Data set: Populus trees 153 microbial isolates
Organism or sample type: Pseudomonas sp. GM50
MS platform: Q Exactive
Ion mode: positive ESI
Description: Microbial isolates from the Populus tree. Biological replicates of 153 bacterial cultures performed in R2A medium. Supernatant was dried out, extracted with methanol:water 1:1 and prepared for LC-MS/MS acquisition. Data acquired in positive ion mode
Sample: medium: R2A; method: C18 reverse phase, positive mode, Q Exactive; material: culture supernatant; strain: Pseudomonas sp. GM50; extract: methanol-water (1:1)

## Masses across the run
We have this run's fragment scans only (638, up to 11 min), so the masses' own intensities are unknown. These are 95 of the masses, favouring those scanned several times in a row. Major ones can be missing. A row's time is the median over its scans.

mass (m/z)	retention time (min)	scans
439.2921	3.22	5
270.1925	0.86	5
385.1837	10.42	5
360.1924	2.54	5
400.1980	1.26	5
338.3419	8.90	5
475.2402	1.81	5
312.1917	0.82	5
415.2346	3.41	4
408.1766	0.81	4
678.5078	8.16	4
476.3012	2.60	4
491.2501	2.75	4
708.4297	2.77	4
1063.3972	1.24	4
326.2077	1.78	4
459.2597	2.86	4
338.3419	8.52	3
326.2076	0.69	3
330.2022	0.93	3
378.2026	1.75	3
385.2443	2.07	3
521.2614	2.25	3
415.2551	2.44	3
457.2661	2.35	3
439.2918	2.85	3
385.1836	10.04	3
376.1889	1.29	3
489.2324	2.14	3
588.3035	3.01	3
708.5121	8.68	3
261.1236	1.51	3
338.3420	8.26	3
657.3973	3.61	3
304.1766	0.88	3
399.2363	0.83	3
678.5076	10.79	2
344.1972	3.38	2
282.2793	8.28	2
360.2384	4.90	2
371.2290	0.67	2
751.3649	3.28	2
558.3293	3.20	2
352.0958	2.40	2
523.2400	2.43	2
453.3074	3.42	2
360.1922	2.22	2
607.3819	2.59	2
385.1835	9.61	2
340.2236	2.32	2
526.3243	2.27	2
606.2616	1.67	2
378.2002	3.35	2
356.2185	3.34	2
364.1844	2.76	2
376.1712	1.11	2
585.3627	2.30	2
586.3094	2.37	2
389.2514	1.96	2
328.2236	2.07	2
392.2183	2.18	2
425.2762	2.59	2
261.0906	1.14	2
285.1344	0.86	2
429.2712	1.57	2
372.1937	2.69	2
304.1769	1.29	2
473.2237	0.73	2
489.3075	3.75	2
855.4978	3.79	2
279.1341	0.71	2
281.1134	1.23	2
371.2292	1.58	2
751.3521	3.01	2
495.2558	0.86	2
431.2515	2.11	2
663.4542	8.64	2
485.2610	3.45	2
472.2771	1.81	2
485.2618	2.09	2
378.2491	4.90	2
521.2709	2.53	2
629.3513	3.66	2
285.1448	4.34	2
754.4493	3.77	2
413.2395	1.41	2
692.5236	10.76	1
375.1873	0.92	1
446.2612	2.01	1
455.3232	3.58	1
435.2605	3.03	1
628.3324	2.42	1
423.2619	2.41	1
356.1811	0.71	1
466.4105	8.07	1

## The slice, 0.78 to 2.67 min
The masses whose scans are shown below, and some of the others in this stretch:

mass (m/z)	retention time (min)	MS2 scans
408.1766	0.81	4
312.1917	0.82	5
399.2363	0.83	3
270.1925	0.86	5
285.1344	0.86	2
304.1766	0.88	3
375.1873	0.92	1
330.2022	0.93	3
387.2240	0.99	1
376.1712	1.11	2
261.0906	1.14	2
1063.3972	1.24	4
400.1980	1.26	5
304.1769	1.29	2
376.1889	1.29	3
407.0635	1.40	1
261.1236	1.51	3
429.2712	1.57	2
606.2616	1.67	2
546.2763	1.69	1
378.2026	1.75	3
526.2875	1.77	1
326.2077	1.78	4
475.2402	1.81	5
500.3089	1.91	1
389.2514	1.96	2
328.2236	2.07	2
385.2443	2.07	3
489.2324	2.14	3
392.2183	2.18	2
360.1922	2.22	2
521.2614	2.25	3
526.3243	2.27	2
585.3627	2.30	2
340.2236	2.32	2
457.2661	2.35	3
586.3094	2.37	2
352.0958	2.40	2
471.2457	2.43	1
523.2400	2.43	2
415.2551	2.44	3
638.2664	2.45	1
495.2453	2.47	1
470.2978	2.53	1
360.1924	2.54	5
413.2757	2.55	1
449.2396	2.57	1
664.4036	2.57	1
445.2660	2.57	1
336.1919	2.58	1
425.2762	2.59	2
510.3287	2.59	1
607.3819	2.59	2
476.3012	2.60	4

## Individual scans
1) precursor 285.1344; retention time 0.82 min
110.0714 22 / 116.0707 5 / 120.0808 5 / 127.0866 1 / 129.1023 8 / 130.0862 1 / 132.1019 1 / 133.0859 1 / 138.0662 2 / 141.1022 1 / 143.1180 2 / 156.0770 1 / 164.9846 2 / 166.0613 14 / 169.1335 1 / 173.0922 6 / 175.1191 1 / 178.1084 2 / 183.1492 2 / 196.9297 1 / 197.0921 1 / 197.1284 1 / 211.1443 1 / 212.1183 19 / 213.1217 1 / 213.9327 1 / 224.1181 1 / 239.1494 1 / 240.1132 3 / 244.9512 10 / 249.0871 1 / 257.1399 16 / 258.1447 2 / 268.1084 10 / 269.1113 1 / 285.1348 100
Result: Tentatively CYCLO(-HIS-PHE), O=C1NC(Cc2cnc[nH]2)C(=O)NC1Cc1ccccc1 or a related isomer (C15H16N4O2, [M+H]+). Confidence 0.64.
Fragment ions: 110.0714 C5H8N3+ (loss of C10H9NO2); 116.0707 C5H10NO2+ (loss of C10H7N3); 138.0662 C6H8N3O+ (loss of C9H9NO); 166.0613 C7H8N3O2+ (loss of C8H9N); 212.1183 C13H14N3+ (loss of C2H3NO2); 224.1181 C14H14N3+ (loss of CH3NO2); 240.1132 C14H14N3O+ (loss of CH3NO); 257.1399 C14H17N4O+ (loss of CO); 268.1084 C15H14N3O2+ (loss of NH3); 285.1348 C15H17N4O2+ (precursor)

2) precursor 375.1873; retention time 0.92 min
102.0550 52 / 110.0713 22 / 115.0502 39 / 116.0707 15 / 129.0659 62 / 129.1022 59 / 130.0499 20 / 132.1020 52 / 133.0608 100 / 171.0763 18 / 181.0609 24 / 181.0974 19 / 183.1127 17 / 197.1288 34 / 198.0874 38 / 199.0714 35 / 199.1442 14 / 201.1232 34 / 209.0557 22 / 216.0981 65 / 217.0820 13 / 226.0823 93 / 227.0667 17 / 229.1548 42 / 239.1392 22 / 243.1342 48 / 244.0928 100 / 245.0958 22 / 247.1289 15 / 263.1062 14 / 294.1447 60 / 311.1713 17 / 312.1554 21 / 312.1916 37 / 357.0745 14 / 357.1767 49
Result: Tentatively Glu-Asn-Ile, CCC(C)C(NC(=O)C(CC(N)=O)NC(=O)C(N)CCC(=O)O)C(=O)O or a related isomer (C15H26N4O7, [M+H]+). Confidence 0.50.
Fragment ions: 102.0550 C4H8NO2+; 110.0713 C5H8N3+; 115.0502 C4H7N2O2+; 116.0707 C5H10NO2+; 129.0659 C5H9N2O2+; 130.0499 C5H8NO3+; 132.1020 C6H14NO2+; 133.0608 C4H9N2O3+; 171.0763 C7H11N2O3+; 181.0609 C8H9N2O3+ (loss of C7H18N2O4); 181.0974 C9H13N2O2+ (loss of C6H14N2O5); 183.1127 C9H15N2O2+ (loss of C6H12N2O5); 197.1288 C10H17N2O2+ (loss of C5H10N2O5); 198.0874 C8H12N3O3+ (loss of C7H15NO4); 199.0714 C8H11N2O4+ (loss of C7H16N2O3); 199.1442 C10H19N2O2+ (loss of C5H8N2O5); 201.1232 C9H17N2O3+ (loss of C6H10N2O4); 216.0981 C8H14N3O4+ (loss of C7H13NO3); 217.0820 C8H13N2O5+ (loss of C7H14N2O2); 226.0823 C9H12N3O4+ (loss of C6H15NO3); 227.0667 C9H11N2O5+ (loss of C6H16N2O2); 229.1548 C11H21N2O3+ (loss of C4H6N2O4); 239.1392 C12H19N2O3+ (loss of C3H8N2O4); 243.1342 C11H19N2O4+ (loss of C4H8N2O3); 244.0928 C9H14N3O5+ (loss of C6H13NO2); 247.1289 C10H19N2O5+ (loss of C5H8N2O2); 294.1447 C14H20N3O4+; 311.1713 C14H23N4O4+ (loss of CH2O2 + H2O); 312.1554 C14H22N3O5+ (loss of CH5NO2); 357.1767 C15H25N4O6+ (loss of H2O)

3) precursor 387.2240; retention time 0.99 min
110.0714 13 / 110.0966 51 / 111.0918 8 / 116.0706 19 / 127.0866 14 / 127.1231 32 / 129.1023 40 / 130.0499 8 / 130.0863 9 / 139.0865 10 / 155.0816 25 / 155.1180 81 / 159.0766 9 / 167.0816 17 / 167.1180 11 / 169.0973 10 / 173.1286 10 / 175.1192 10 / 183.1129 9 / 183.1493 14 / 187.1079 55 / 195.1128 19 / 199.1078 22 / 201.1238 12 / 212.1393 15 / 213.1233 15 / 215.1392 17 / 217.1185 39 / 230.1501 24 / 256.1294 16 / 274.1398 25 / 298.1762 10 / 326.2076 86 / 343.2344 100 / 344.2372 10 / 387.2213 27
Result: Likely formula C17H30N4O6 ([M+H]+, ion C17H31N4O6+). Confidence 0.90.
Fragment ions: 110.0714 C5H8N3+; 110.0966 C7H12N+; 111.0918 C6H11N2+; 116.0706 C5H10NO2+; 127.0866 C6H11N2O+; 127.1231 C7H15N2+; 130.0499 C5H8NO3+; 130.0863 C6H12NO2+; 139.0865 C7H11N2O+; 155.0816 C7H11N2O2+; 155.1180 C8H15N2O+; 159.0766 C6H11N2O3+; 167.0816 C8H11N2O2+; 167.1180 C9H15N2O+; 169.0973 C8H13N2O2+; 173.1286 C8H17N2O2+; 175.1192 C6H15N4O2+; 183.1129 C9H15N2O2+; 183.1493 C10H19N2O+; 187.1079 C8H15N2O3+; 195.1128 C10H15N2O2+ (loss of C7H16N2O4); 199.1078 C9H15N2O3+ (loss of C8H16N2O3); 201.1238 C9H17N2O3+ (loss of C8H14N2O3); 212.1393 C10H18N3O2+ (loss of C7H13NO4); 213.1233 C10H17N2O3+ (loss of C7H14N2O3); 215.1392 C10H19N2O3+ (loss of C7H12N2O3); 217.1185 C9H17N2O4+ (loss of C8H14N2O2); 230.1501 C10H20N3O3+ (loss of C7H11NO3); 256.1294 C11H18N3O4+ (loss of C6H13NO2); 274.1398 C11H20N3O5+ (loss of C6H11NO); 298.1762 C14H24N3O4+ (loss of C3H7NO2); 326.2076 C16H28N3O4+ (loss of CH3NO2); 343.2344 C16H31N4O4+ (loss of CO2); 387.2213 C17H31N4O6+ (precursor)

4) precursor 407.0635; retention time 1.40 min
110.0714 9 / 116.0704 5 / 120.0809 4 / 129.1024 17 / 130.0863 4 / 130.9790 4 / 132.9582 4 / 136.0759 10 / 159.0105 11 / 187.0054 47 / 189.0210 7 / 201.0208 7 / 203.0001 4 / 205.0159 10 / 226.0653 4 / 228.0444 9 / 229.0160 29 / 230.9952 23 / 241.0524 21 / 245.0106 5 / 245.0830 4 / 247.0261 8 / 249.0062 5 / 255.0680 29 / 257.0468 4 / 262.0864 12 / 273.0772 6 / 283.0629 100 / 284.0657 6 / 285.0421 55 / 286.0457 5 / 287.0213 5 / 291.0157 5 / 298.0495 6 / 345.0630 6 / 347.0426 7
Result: Probably not a sample metabolite as such: iron adduct ion, FeC14H23O10+. Confidence 0.87.

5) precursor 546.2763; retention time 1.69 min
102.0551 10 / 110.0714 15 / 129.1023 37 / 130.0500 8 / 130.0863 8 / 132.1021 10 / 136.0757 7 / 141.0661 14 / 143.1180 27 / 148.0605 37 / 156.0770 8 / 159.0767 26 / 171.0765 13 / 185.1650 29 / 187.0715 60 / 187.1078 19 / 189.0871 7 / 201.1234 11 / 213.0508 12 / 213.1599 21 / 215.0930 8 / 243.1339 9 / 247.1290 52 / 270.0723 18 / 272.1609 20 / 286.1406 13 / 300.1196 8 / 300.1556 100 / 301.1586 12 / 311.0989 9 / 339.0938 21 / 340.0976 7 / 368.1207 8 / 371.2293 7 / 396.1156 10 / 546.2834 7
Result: Tentative composition C23H40N5O10+. Another ion of the same compound would help confirm this. Confidence 0.60.
Fragment ions: 102.0551 C4H8NO2+; 110.0714 C5H8N3+; 130.0500 C5H8NO3+; 130.0863 C6H12NO2+; 132.1021 C6H14NO2+; 136.0757 C8H10NO+; 141.0661 C6H9N2O2+; 143.1180 C7H15N2O+; 148.0605 C5H10NO4+; 156.0770 C6H10N3O2+; 159.0767 C6H11N2O3+; 171.0765 C7H11N2O3+; 185.1650 C10H21N2O+; 187.0715 C7H11N2O4+; 187.1078 C8H15N2O3+; 189.0871 C7H13N2O4+; 201.1234 C9H17N2O3+; 213.0508 C8H9N2O5+; 213.1599 C11H21N2O2+; 215.0930 C11H11N4O+; 243.1339 C11H19N2O4+; 247.1290 C10H19N2O5+; 270.0723 C10H12N3O6+; 272.1609 C12H22N3O4+; 286.1406 C12H20N3O5+; 300.1196 C12H18N3O6+; 300.1556 C13H22N3O5+; 311.0989 C12H15N4O6+; 339.0938 C15H17NO8+•; 546.2834 C23H40N5O10+ (precursor)

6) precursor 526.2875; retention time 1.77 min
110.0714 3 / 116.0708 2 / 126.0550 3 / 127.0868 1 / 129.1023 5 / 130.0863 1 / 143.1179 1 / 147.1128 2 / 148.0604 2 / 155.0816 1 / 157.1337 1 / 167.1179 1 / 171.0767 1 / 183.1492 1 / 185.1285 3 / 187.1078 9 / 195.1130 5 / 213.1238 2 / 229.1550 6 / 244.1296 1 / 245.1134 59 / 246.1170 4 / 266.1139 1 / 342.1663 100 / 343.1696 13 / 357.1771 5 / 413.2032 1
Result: Tentative composition C24H40N5O8+. Confidence 0.55.
Fragment ions: 187.1078 C8H15N2O3+; 195.1130 C10H15N2O2+; 229.1550 C11H21N2O3+; 245.1134 C10H17N2O5+; 342.1663 C15H24N3O6+ (loss of C9H16N2O2); 357.1771 C15H25N4O6+ (loss of C9H15NO2)

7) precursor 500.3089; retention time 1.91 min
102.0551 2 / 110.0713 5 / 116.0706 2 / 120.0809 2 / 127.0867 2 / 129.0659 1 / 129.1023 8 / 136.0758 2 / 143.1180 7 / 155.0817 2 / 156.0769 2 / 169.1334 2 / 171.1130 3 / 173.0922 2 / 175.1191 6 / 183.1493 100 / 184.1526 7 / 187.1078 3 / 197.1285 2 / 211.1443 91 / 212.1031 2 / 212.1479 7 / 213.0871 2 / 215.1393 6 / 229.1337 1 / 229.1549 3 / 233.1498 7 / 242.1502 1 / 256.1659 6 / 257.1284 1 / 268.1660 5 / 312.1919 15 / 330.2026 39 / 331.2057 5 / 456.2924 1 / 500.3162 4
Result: Fragments with one fitting formula: 143.1180 C7H15N2O+. Ranked ion formulas (unconfirmed): C23H42N5O7+ 0.12.

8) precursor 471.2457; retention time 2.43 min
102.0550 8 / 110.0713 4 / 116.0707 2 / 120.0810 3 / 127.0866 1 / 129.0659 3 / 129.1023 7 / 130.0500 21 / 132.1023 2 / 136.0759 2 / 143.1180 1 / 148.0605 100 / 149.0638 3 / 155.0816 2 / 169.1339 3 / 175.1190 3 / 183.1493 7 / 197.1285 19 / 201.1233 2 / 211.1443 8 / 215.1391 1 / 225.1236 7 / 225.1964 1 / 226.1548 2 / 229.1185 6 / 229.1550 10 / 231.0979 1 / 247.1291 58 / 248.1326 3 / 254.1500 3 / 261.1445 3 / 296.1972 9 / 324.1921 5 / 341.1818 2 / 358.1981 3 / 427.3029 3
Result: Likely formula C21H34N4O8 ([M+H]+, ion C21H35N4O8+). Confidence 0.97.
Fragment ions: 102.0550 C4H8NO2+; 130.0500 C5H8NO3+; 148.0605 C5H10NO4+; 183.1493 C10H19N2O+; 197.1285 C10H17N2O2+; 211.1443 C11H19N2O2+; 225.1236 C11H17N2O3+; 229.1185 C10H17N2O4+; 229.1550 C11H21N2O3+; 247.1291 C10H19N2O5+; 296.1972 C15H26N3O3+ (loss of C6H9NO5); 324.1921 C16H26N3O4+ (loss of C5H9NO4)

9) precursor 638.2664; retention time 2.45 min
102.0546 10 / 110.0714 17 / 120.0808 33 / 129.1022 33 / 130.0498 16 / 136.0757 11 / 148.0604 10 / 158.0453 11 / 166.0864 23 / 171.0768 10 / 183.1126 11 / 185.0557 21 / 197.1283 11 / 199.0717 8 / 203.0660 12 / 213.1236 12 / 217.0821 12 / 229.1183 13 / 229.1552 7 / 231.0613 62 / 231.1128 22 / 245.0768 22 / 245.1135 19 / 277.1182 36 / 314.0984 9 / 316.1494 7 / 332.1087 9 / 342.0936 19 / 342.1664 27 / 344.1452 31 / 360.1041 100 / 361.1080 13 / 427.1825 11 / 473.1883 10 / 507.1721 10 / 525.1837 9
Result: Likely formula C28H39N5O12 ([M+H]+, ion C28H40N5O12+). Confidence 0.96. Class: Carboxylic acids and derivatives.
Fragment ions: 102.0546 C4H8NO2+; 110.0714 C5H8N3+; 130.0498 C5H8NO3+; 136.0757 C8H10NO+; 148.0604 C5H10NO4+; 166.0864 C9H12NO2+; 171.0768 C7H11N2O3+; 183.1126 C9H15N2O2+; 185.0557 C7H9N2O4+; 197.1283 C10H17N2O2+; 199.0717 C8H11N2O4+; 203.0660 C7H11N2O5+; 213.1236 C10H17N2O3+; 217.0821 C8H13N2O5+; 229.1183 C10H17N2O4+; 229.1552 C11H21N2O3+; 231.0613 C8H11N2O6+; 231.1128 C13H15N2O2+; 245.0768 C9H13N2O6+; 245.1135 C10H17N2O5+; 277.1182 C14H17N2O4+; 314.0984 C12H16N3O7+; 316.1494 C13H22N3O6+; 332.1087 C12H18N3O8+; 342.0936 C13H16N3O8+; 342.1664 C15H24N3O6+; 344.1452 C14H22N3O7+; 360.1041 C13H18N3O9+; 473.1883 C19H29N4O10+ (loss of C9H11NO2); 507.1721 C22H27N4O10+ (loss of C6H13NO2); 525.1837 C22H29N4O11+ (loss of C6H11NO)

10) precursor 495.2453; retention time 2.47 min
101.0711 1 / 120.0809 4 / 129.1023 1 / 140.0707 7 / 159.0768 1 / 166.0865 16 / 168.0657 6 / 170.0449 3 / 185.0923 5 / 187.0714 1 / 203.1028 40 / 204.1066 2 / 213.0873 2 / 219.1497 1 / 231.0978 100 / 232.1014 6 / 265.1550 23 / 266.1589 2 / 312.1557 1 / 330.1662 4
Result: Likely formula C23H34N4O8 ([M+H]+, ion C23H35N4O8+). Confidence 1.00.
Structure candidates for C23H34N4O8 [M+H]+, most likely first: CC(C)C(NC(=O)C(CCC(=O)O)NC(=O)C(N)C(C)O)C(=O)NC(Cc1ccccc1)C(=O)O (in silico): 0.17; not listed: 0.83
Fragment ions: 140.0707 C7H10NO2+; 166.0865 C9H12NO2+; 168.0657 C8H10NO3+; 185.0923 C8H13N2O3+; 203.1028 C8H15N2O4+; 231.0978 C9H15N2O5+; 265.1550 C14H21N2O3+

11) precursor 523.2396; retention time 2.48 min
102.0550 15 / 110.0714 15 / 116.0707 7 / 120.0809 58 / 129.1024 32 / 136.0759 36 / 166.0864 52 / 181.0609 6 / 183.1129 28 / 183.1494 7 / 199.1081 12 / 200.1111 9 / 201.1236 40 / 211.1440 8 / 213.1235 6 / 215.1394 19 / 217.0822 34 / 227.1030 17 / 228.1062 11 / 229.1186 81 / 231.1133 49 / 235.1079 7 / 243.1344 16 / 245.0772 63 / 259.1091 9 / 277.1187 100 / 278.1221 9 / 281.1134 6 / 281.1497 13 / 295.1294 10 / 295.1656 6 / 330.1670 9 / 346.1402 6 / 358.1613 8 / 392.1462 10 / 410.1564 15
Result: Likely formula C24H34N4O9 ([M+H]+, ion C24H35N4O9+). Confidence 1.00.
Fragment ions: 102.0550 C4H8NO2+; 110.0714 C5H8N3+; 116.0707 C5H10NO2+; 136.0759 C8H10NO+; 166.0864 C9H12NO2+; 181.0609 C8H9N2O3+; 183.1129 C9H15N2O2+; 183.1494 C10H19N2O+; 199.1081 C9H15N2O3+; 201.1236 C9H17N2O3+; 211.1440 C11H19N2O2+; 213.1235 C10H17N2O3+; 215.1394 C10H19N2O3+; 217.0822 C8H13N2O5+; 227.1030 C10H15N2O4+; 229.1186 C10H17N2O4+; 231.1133 C13H15N2O2+; 235.1079 C12H15N2O3+; 243.1344 C11H19N2O4+; 245.0772 C9H13N2O6+; 277.1187 C14H17N2O4+; 281.1134 C13H17N2O5+; 281.1497 C14H21N2O4+; 295.1294 C14H19N2O5+; 295.1656 C15H23N2O4+; 330.1670 C14H24N3O6+ (loss of C10H11NO3); 346.1402 C17H20N3O5+ (loss of C7H15NO4); 358.1613 C15H24N3O7+ (loss of C9H11NO2); 392.1462 C18H22N3O7+ (loss of C6H13NO2); 410.1564 C18H24N3O8+ (loss of C6H11NO)

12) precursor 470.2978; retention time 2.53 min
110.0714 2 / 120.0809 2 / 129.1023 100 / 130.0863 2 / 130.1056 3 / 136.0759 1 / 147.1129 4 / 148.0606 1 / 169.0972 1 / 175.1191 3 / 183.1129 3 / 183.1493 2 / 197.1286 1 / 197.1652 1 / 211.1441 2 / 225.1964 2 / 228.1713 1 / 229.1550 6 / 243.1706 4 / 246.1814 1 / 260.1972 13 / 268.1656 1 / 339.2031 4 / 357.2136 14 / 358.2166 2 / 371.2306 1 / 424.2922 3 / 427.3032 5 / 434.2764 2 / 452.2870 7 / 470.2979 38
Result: The ion is C22H40N5O6+. Confidence 0.91.
Fragment ions: 147.1129 C6H15N2O2+; 229.1550 C11H21N2O3+; 243.1706 C12H23N2O3+; 260.1972 C12H26N3O3+; 339.2031 C16H27N4O4+ (loss of C6H13NO2); 357.2136 C16H29N4O5+ (loss of C6H11NO); 452.2870 C22H38N5O5+ (loss of H2O); 470.2979 C22H40N5O6+ (precursor)

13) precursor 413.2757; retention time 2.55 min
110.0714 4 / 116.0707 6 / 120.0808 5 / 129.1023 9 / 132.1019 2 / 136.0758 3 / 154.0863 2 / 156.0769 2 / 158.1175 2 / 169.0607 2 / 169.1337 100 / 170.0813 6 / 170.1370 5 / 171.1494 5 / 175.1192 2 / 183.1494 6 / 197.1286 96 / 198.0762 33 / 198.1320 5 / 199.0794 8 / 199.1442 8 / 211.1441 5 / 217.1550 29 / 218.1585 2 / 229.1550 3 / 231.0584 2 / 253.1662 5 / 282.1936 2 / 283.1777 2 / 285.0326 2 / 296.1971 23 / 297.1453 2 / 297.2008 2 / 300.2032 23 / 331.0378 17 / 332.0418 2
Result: Likely formula C20H36N4O5 ([M+H]+, ion C20H37N4O5+). Confidence 0.95.
Structure candidates for C20H36N4O5 [M+H]+, most likely first: CC(C)C(NC(=O)C(NC(=O)C(NC(=O)C1CCCN1)C(C)C)C(C)C)C(=O)O (in silico): 0.19; not listed: 0.81
Fragment ions: 110.0714 C5H8N3+; 116.0707 C5H10NO2+; 169.1337 C9H17N2O+; 170.0813 C8H12NO3+; 171.1494 C9H19N2O+; 183.1494 C10H19N2O+; 197.1286 C10H17N2O2+; 198.0762 C9H12NO4+; 199.1442 C10H19N2O2+; 211.1441 C11H19N2O2+; 217.1550 C10H21N2O3+ (loss of C10H16N2O2); 253.1662 C12H21N4O2+ (loss of C8H16O3); 296.1971 C15H26N3O3+ (loss of C5H11NO2)

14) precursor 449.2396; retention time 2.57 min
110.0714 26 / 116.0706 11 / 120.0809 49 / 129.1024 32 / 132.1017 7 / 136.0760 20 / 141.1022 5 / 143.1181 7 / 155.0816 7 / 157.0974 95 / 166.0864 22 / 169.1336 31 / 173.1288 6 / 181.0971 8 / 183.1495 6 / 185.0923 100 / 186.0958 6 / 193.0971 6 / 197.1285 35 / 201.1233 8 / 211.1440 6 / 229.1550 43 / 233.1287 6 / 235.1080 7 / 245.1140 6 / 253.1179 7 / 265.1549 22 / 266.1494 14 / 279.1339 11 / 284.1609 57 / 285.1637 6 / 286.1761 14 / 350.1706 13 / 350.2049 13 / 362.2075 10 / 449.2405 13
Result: Likely formula C22H32N4O6 ([M+H]+, ion C22H33N4O6+). Confidence 0.98.
Structure candidates for C22H32N4O6 [M+H]+, most likely first: CC(C)C(NC(=O)C1CCCN1C(=O)C(N)CO)C(=O)NC(Cc1ccccc1)C(=O)O (in silico): 0.10; not listed: 0.90
Fragment ions: 110.0714 C5H8N3+; 116.0706 C5H10NO2+; 132.1017 C6H14NO2+; 136.0760 C8H10NO+; 141.1022 C7H13N2O+; 143.1181 C7H15N2O+; 155.0816 C7H11N2O2+; 157.0974 C7H13N2O2+; 166.0864 C9H12NO2+; 169.1336 C9H17N2O+; 173.1288 C8H17N2O2+; 181.0971 C9H13N2O2+; 183.1495 C10H19N2O+; 185.0923 C8H13N2O3+; 193.0971 C10H13N2O2+; 197.1285 C10H17N2O2+; 201.1233 C9H17N2O3+; 211.1440 C11H19N2O2+; 229.1550 C11H21N2O3+; 233.1287 C13H17N2O2+; 235.1080 C12H15N2O3+; 245.1140 C10H17N2O5+; 253.1179 C12H17N2O4+ (loss of C10H16N2O2); 265.1549 C14H21N2O3+ (loss of C8H12N2O3); 266.1494 C13H20N3O3+ (loss of C9H13NO3); 279.1339 C14H19N2O4+ (loss of C8H14N2O2); 284.1609 C13H22N3O4+ (loss of C9H11NO2); 286.1761 C13H24N3O4+ (loss of C9H9NO2); 350.1706 C17H24N3O5+ (loss of C5H9NO); 362.2075 C19H28N3O4+ (loss of C3H5NO2); 449.2405 C22H33N4O6+ (precursor)

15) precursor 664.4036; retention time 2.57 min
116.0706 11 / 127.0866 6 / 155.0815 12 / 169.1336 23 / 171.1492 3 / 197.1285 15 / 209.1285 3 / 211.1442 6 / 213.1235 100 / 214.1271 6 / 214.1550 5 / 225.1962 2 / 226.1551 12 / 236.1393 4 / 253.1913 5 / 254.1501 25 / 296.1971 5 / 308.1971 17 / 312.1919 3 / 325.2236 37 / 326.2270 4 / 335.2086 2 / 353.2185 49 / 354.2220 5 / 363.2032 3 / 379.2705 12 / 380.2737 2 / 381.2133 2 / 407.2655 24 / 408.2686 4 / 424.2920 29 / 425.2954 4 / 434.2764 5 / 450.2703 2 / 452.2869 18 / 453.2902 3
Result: Likely formula C32H53N7O8 ([M+H]+, ion C32H54N7O8+). Confidence 0.97. Class: Polypeptides.
Fragment ions: 116.0706 C5H10NO2+; 127.0866 C6H11N2O+; 155.0815 C7H11N2O2+; 169.1336 C9H17N2O+; 197.1285 C10H17N2O2+; 211.1442 C11H19N2O2+; 213.1235 C10H17N2O3+; 214.1550 C10H20N3O2+; 226.1551 C11H20N3O2+; 236.1393 C12H18N3O2+; 253.1913 C14H25N2O2+; 254.1501 C12H20N3O3+; 296.1971 C15H26N3O3+; 308.1971 C16H26N3O3+; 452.2869 C22H38N5O5+

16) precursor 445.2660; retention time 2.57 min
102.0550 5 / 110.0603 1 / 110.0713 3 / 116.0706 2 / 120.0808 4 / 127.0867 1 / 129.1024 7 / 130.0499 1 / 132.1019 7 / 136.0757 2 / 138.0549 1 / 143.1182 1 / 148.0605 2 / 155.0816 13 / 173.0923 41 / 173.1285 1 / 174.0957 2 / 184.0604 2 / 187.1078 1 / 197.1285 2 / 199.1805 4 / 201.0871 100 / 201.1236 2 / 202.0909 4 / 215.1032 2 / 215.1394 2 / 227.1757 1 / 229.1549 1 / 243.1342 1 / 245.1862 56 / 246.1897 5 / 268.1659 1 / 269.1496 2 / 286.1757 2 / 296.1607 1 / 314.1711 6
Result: Likely formula C20H36N4O7 ([M+H]+, ion C20H37N4O7+). Confidence 1.00. Class: Polypeptides.
Fragment ions: 102.0550 C4H8NO2+; 132.1019 C6H14NO2+; 155.0816 C7H11N2O2+; 173.0923 C7H13N2O3+; 201.0871 C8H13N2O4+; 245.1862 C12H25N2O3+; 314.1711 C14H24N3O5+ (loss of C6H13NO2)

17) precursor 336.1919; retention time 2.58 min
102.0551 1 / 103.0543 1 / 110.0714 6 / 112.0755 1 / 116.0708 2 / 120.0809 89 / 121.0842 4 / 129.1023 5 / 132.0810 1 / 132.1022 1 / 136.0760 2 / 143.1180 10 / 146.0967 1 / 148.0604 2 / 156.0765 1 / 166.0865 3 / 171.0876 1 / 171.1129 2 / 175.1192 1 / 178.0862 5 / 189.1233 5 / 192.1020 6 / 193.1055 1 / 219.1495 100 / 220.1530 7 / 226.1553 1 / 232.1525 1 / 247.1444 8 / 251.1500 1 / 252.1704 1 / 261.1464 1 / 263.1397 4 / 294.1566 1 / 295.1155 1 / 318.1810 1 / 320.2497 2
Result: Tentatively Phe-Val-Ala, CC(NC(=O)C(NC(=O)C(N)Cc1ccccc1)C(C)C)C(=O)O or a related isomer (C17H25N3O4, [M+H]+). Confidence 0.50.
Structure candidates for C17H25N3O4 [M+H]+, most likely first: Phe-Val-Ala, CC(NC(=O)C(NC(=O)C(N)Cc1ccccc1)C(C)C)C(=O)O: 0.21; not listed: 0.79
Fragment ions: 110.0714 C5H8N3+; 143.1180 C7H15N2O+ (loss of C10H11NO3); 178.0862 C10H12NO2+ (loss of C7H14N2O2); 189.1233 C8H17N2O3+ (loss of C9H9NO); 192.1020 C11H14NO2+ (loss of C6H12N2O2); 219.1495 C13H19N2O+ (loss of C4H7NO3); 247.1444 C14H19N2O2+ (loss of C3H7NO2)

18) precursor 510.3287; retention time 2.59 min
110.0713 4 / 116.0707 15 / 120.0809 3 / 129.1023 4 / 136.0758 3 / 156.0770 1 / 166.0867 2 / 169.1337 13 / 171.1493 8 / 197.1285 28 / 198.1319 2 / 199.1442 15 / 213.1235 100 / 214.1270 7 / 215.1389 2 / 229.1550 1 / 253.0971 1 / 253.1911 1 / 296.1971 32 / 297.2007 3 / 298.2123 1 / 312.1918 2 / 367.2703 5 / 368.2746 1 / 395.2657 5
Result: Likely formula C25H43N5O6 ([M+H]+, ion C25H44N5O6+). Confidence 1.00.
Structure candidates for C25H43N5O6 [M+H]+, most likely first: CC(C)C(N)C(=O)NC(C(=O)NC(C(=O)N1CCCC1C(=O)N1CCCC1C(=O)O)C(C)C)C(C)C: 0.49; CC(C)C(N)C(=O)NC(C(=O)N1CCCC1C(=O)NC(C(=O)N1CCCC1C(=O)O)C(C)C)C(C)C: 0.03; not listed: 0.48
Fragment ions: 116.0707 C5H10NO2+; 169.1337 C9H17N2O+; 171.1493 C9H19N2O+; 197.1285 C10H17N2O2+; 199.1442 C10H19N2O2+; 213.1235 C10H17N2O3+; 296.1971 C15H26N3O3+; 367.2703 C19H35N4O3+ (loss of C6H9NO3); 395.2657 C20H35N4O4+ (loss of C5H9NO2)

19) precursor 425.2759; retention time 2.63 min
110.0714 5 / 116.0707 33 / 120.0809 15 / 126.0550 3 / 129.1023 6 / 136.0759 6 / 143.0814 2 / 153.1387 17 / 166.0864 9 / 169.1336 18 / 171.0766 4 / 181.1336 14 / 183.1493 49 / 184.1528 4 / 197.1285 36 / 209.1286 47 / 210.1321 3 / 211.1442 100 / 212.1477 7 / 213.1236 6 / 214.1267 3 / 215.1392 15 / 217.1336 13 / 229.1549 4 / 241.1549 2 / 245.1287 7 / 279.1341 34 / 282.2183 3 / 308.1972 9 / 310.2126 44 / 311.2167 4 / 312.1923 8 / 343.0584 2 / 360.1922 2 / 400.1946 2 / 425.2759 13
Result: Likely formula C21H36N4O5 ([M+H]+, ion C21H37N4O5+). Confidence 1.00.
Fragment ions: 110.0714 C5H8N3+; 116.0707 C5H10NO2+; 136.0759 C8H10NO+; 153.1387 C9H17N2+; 166.0864 C9H12NO2+; 169.1336 C9H17N2O+; 181.1336 C10H17N2O+; 183.1493 C10H19N2O+; 197.1285 C10H17N2O2+; 209.1286 C11H17N2O2+; 211.1442 C11H19N2O2+; 213.1236 C10H17N2O3+; 215.1392 C10H19N2O3+; 217.1336 C13H17N2O+; 229.1549 C11H21N2O3+ (loss of C10H16N2O2); 279.1341 C14H19N2O4+ (loss of C7H18N2O); 308.1972 C16H26N3O3+ (loss of C5H11NO2); 310.2126 C16H28N3O3+ (loss of C5H9NO2); 312.1923 C15H26N3O4+ (loss of C6H11NO); 425.2759 C21H37N4O5+ (precursor)

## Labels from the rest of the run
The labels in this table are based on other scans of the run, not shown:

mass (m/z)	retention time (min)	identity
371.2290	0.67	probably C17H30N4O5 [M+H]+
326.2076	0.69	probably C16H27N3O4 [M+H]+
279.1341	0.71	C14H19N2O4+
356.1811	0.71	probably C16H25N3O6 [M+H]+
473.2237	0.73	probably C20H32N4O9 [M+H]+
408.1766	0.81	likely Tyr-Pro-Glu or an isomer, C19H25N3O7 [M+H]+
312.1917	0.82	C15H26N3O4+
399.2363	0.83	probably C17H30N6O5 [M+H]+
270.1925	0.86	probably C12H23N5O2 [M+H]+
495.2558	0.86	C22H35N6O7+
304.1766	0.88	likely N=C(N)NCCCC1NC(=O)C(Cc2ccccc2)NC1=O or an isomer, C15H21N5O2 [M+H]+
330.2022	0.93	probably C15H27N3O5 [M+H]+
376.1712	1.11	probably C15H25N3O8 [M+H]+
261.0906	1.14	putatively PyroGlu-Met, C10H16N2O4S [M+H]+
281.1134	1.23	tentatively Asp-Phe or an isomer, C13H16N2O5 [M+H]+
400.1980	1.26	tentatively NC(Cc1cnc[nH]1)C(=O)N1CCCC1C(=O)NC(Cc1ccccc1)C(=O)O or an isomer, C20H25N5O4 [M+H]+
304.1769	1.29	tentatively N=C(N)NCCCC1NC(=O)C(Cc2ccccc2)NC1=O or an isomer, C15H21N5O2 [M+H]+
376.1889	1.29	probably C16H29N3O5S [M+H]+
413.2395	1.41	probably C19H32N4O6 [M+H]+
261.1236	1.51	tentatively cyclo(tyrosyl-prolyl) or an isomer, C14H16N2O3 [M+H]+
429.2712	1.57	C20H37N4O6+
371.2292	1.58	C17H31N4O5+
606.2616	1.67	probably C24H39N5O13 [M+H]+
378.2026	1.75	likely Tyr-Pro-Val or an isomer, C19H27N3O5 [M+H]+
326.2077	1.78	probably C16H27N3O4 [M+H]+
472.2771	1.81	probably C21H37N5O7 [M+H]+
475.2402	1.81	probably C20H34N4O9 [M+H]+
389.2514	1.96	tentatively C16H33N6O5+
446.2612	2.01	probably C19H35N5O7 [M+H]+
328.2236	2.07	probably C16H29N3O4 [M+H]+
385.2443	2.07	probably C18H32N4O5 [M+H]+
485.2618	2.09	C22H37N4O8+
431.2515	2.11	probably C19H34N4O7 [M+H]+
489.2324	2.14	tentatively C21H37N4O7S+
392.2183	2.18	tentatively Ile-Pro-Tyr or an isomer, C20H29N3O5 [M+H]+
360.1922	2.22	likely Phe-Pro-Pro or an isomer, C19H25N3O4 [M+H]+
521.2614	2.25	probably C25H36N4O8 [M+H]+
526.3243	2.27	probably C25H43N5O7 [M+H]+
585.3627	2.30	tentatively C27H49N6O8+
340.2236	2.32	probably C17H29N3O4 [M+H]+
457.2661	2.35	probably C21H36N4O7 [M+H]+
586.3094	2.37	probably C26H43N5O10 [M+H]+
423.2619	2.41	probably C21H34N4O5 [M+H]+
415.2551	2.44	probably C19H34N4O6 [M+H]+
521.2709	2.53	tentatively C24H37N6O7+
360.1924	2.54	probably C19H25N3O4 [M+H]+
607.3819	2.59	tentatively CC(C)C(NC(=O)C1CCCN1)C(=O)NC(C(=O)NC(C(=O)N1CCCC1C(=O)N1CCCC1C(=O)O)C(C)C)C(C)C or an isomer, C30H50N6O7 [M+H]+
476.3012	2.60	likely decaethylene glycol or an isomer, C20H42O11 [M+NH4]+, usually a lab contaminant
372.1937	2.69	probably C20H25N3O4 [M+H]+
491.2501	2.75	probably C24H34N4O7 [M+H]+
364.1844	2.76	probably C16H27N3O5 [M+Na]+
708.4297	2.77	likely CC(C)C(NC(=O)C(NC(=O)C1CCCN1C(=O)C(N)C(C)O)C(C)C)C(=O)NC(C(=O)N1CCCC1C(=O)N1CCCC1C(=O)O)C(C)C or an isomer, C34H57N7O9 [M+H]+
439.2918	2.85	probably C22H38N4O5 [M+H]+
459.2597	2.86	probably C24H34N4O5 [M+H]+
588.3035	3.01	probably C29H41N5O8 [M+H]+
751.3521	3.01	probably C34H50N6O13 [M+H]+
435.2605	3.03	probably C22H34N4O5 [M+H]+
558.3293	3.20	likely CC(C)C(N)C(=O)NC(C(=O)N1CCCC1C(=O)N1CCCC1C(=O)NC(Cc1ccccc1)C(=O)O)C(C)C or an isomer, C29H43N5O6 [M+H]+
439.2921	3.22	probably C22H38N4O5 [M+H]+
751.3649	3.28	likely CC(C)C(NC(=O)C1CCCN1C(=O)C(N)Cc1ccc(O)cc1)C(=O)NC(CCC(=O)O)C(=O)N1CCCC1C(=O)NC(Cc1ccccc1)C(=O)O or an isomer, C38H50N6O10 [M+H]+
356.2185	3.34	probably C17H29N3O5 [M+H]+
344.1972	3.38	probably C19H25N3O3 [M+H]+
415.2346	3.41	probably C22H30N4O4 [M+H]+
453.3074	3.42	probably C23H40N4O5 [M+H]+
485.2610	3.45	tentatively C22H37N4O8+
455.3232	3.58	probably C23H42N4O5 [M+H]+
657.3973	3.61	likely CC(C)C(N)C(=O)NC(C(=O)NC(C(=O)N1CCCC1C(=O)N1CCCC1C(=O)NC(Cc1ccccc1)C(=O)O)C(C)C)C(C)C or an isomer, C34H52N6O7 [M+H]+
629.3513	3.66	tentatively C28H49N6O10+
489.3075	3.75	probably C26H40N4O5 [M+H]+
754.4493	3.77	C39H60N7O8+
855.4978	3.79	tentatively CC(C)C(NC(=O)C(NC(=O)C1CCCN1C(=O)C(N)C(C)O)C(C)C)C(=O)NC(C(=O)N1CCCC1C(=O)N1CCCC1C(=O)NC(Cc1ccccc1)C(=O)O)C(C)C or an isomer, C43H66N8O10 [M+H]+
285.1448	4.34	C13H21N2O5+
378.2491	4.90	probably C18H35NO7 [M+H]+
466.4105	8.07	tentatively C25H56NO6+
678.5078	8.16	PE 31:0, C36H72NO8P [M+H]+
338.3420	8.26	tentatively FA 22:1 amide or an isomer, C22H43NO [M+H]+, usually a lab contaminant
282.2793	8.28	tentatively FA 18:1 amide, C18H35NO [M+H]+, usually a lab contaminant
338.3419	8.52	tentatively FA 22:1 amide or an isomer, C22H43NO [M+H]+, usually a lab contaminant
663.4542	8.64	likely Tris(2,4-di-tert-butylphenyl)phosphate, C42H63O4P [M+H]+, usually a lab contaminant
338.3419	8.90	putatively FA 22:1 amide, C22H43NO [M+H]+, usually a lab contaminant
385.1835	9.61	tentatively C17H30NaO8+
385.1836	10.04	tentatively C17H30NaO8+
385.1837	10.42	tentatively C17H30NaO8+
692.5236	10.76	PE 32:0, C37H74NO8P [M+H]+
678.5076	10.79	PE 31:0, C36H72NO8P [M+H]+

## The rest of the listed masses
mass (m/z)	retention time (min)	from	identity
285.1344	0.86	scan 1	tentatively CYCLO(-HIS-PHE) or an isomer, C15H16N4O2 [M+H]+
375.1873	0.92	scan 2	tentatively Glu-Asn-Ile or an isomer, C15H26N4O7 [M+H]+
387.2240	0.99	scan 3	probably C17H30N4O6 [M+H]+
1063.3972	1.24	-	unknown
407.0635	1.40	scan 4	probably an iron adduct ion
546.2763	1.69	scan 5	tentatively C23H40N5O10+
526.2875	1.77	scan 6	tentatively C24H40N5O8+
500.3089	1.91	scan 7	unknown
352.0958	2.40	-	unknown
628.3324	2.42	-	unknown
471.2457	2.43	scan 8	probably C21H34N4O8 [M+H]+
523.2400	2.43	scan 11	probably C24H34N4O9 [M+H]+
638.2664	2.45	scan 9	probably C28H39N5O12 [M+H]+
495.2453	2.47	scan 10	probably C23H34N4O8 [M+H]+
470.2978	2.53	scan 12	C22H40N5O6+
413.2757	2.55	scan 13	probably C20H36N4O5 [M+H]+
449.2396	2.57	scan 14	probably C22H32N4O6 [M+H]+
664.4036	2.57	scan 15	probably C32H53N7O8 [M+H]+
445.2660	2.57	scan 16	probably C20H36N4O7 [M+H]+
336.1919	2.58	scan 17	tentatively Phe-Val-Ala or an isomer, C17H25N3O4 [M+H]+
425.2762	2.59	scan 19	probably C21H36N4O5 [M+H]+
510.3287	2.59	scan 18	probably C25H43N5O6 [M+H]+
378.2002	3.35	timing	probably [M+Na]+ of the molecule that gives 356.2185 (C17H29N3O5)
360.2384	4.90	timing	probably [M+H-H2O]+ of the molecule that gives 378.2491 (C18H35NO7)
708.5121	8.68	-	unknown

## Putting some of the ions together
- At 3.34 min, 2 masses probably come from one molecule, C17H29N3O5: 356.2185 [M+H]+ and 378.2002 [M+Na]+.
- At 4.90 min, 2 masses probably come from one molecule, C18H35NO7: 378.2491 [M+H]+ and 360.2384 [M+H-H2O]+.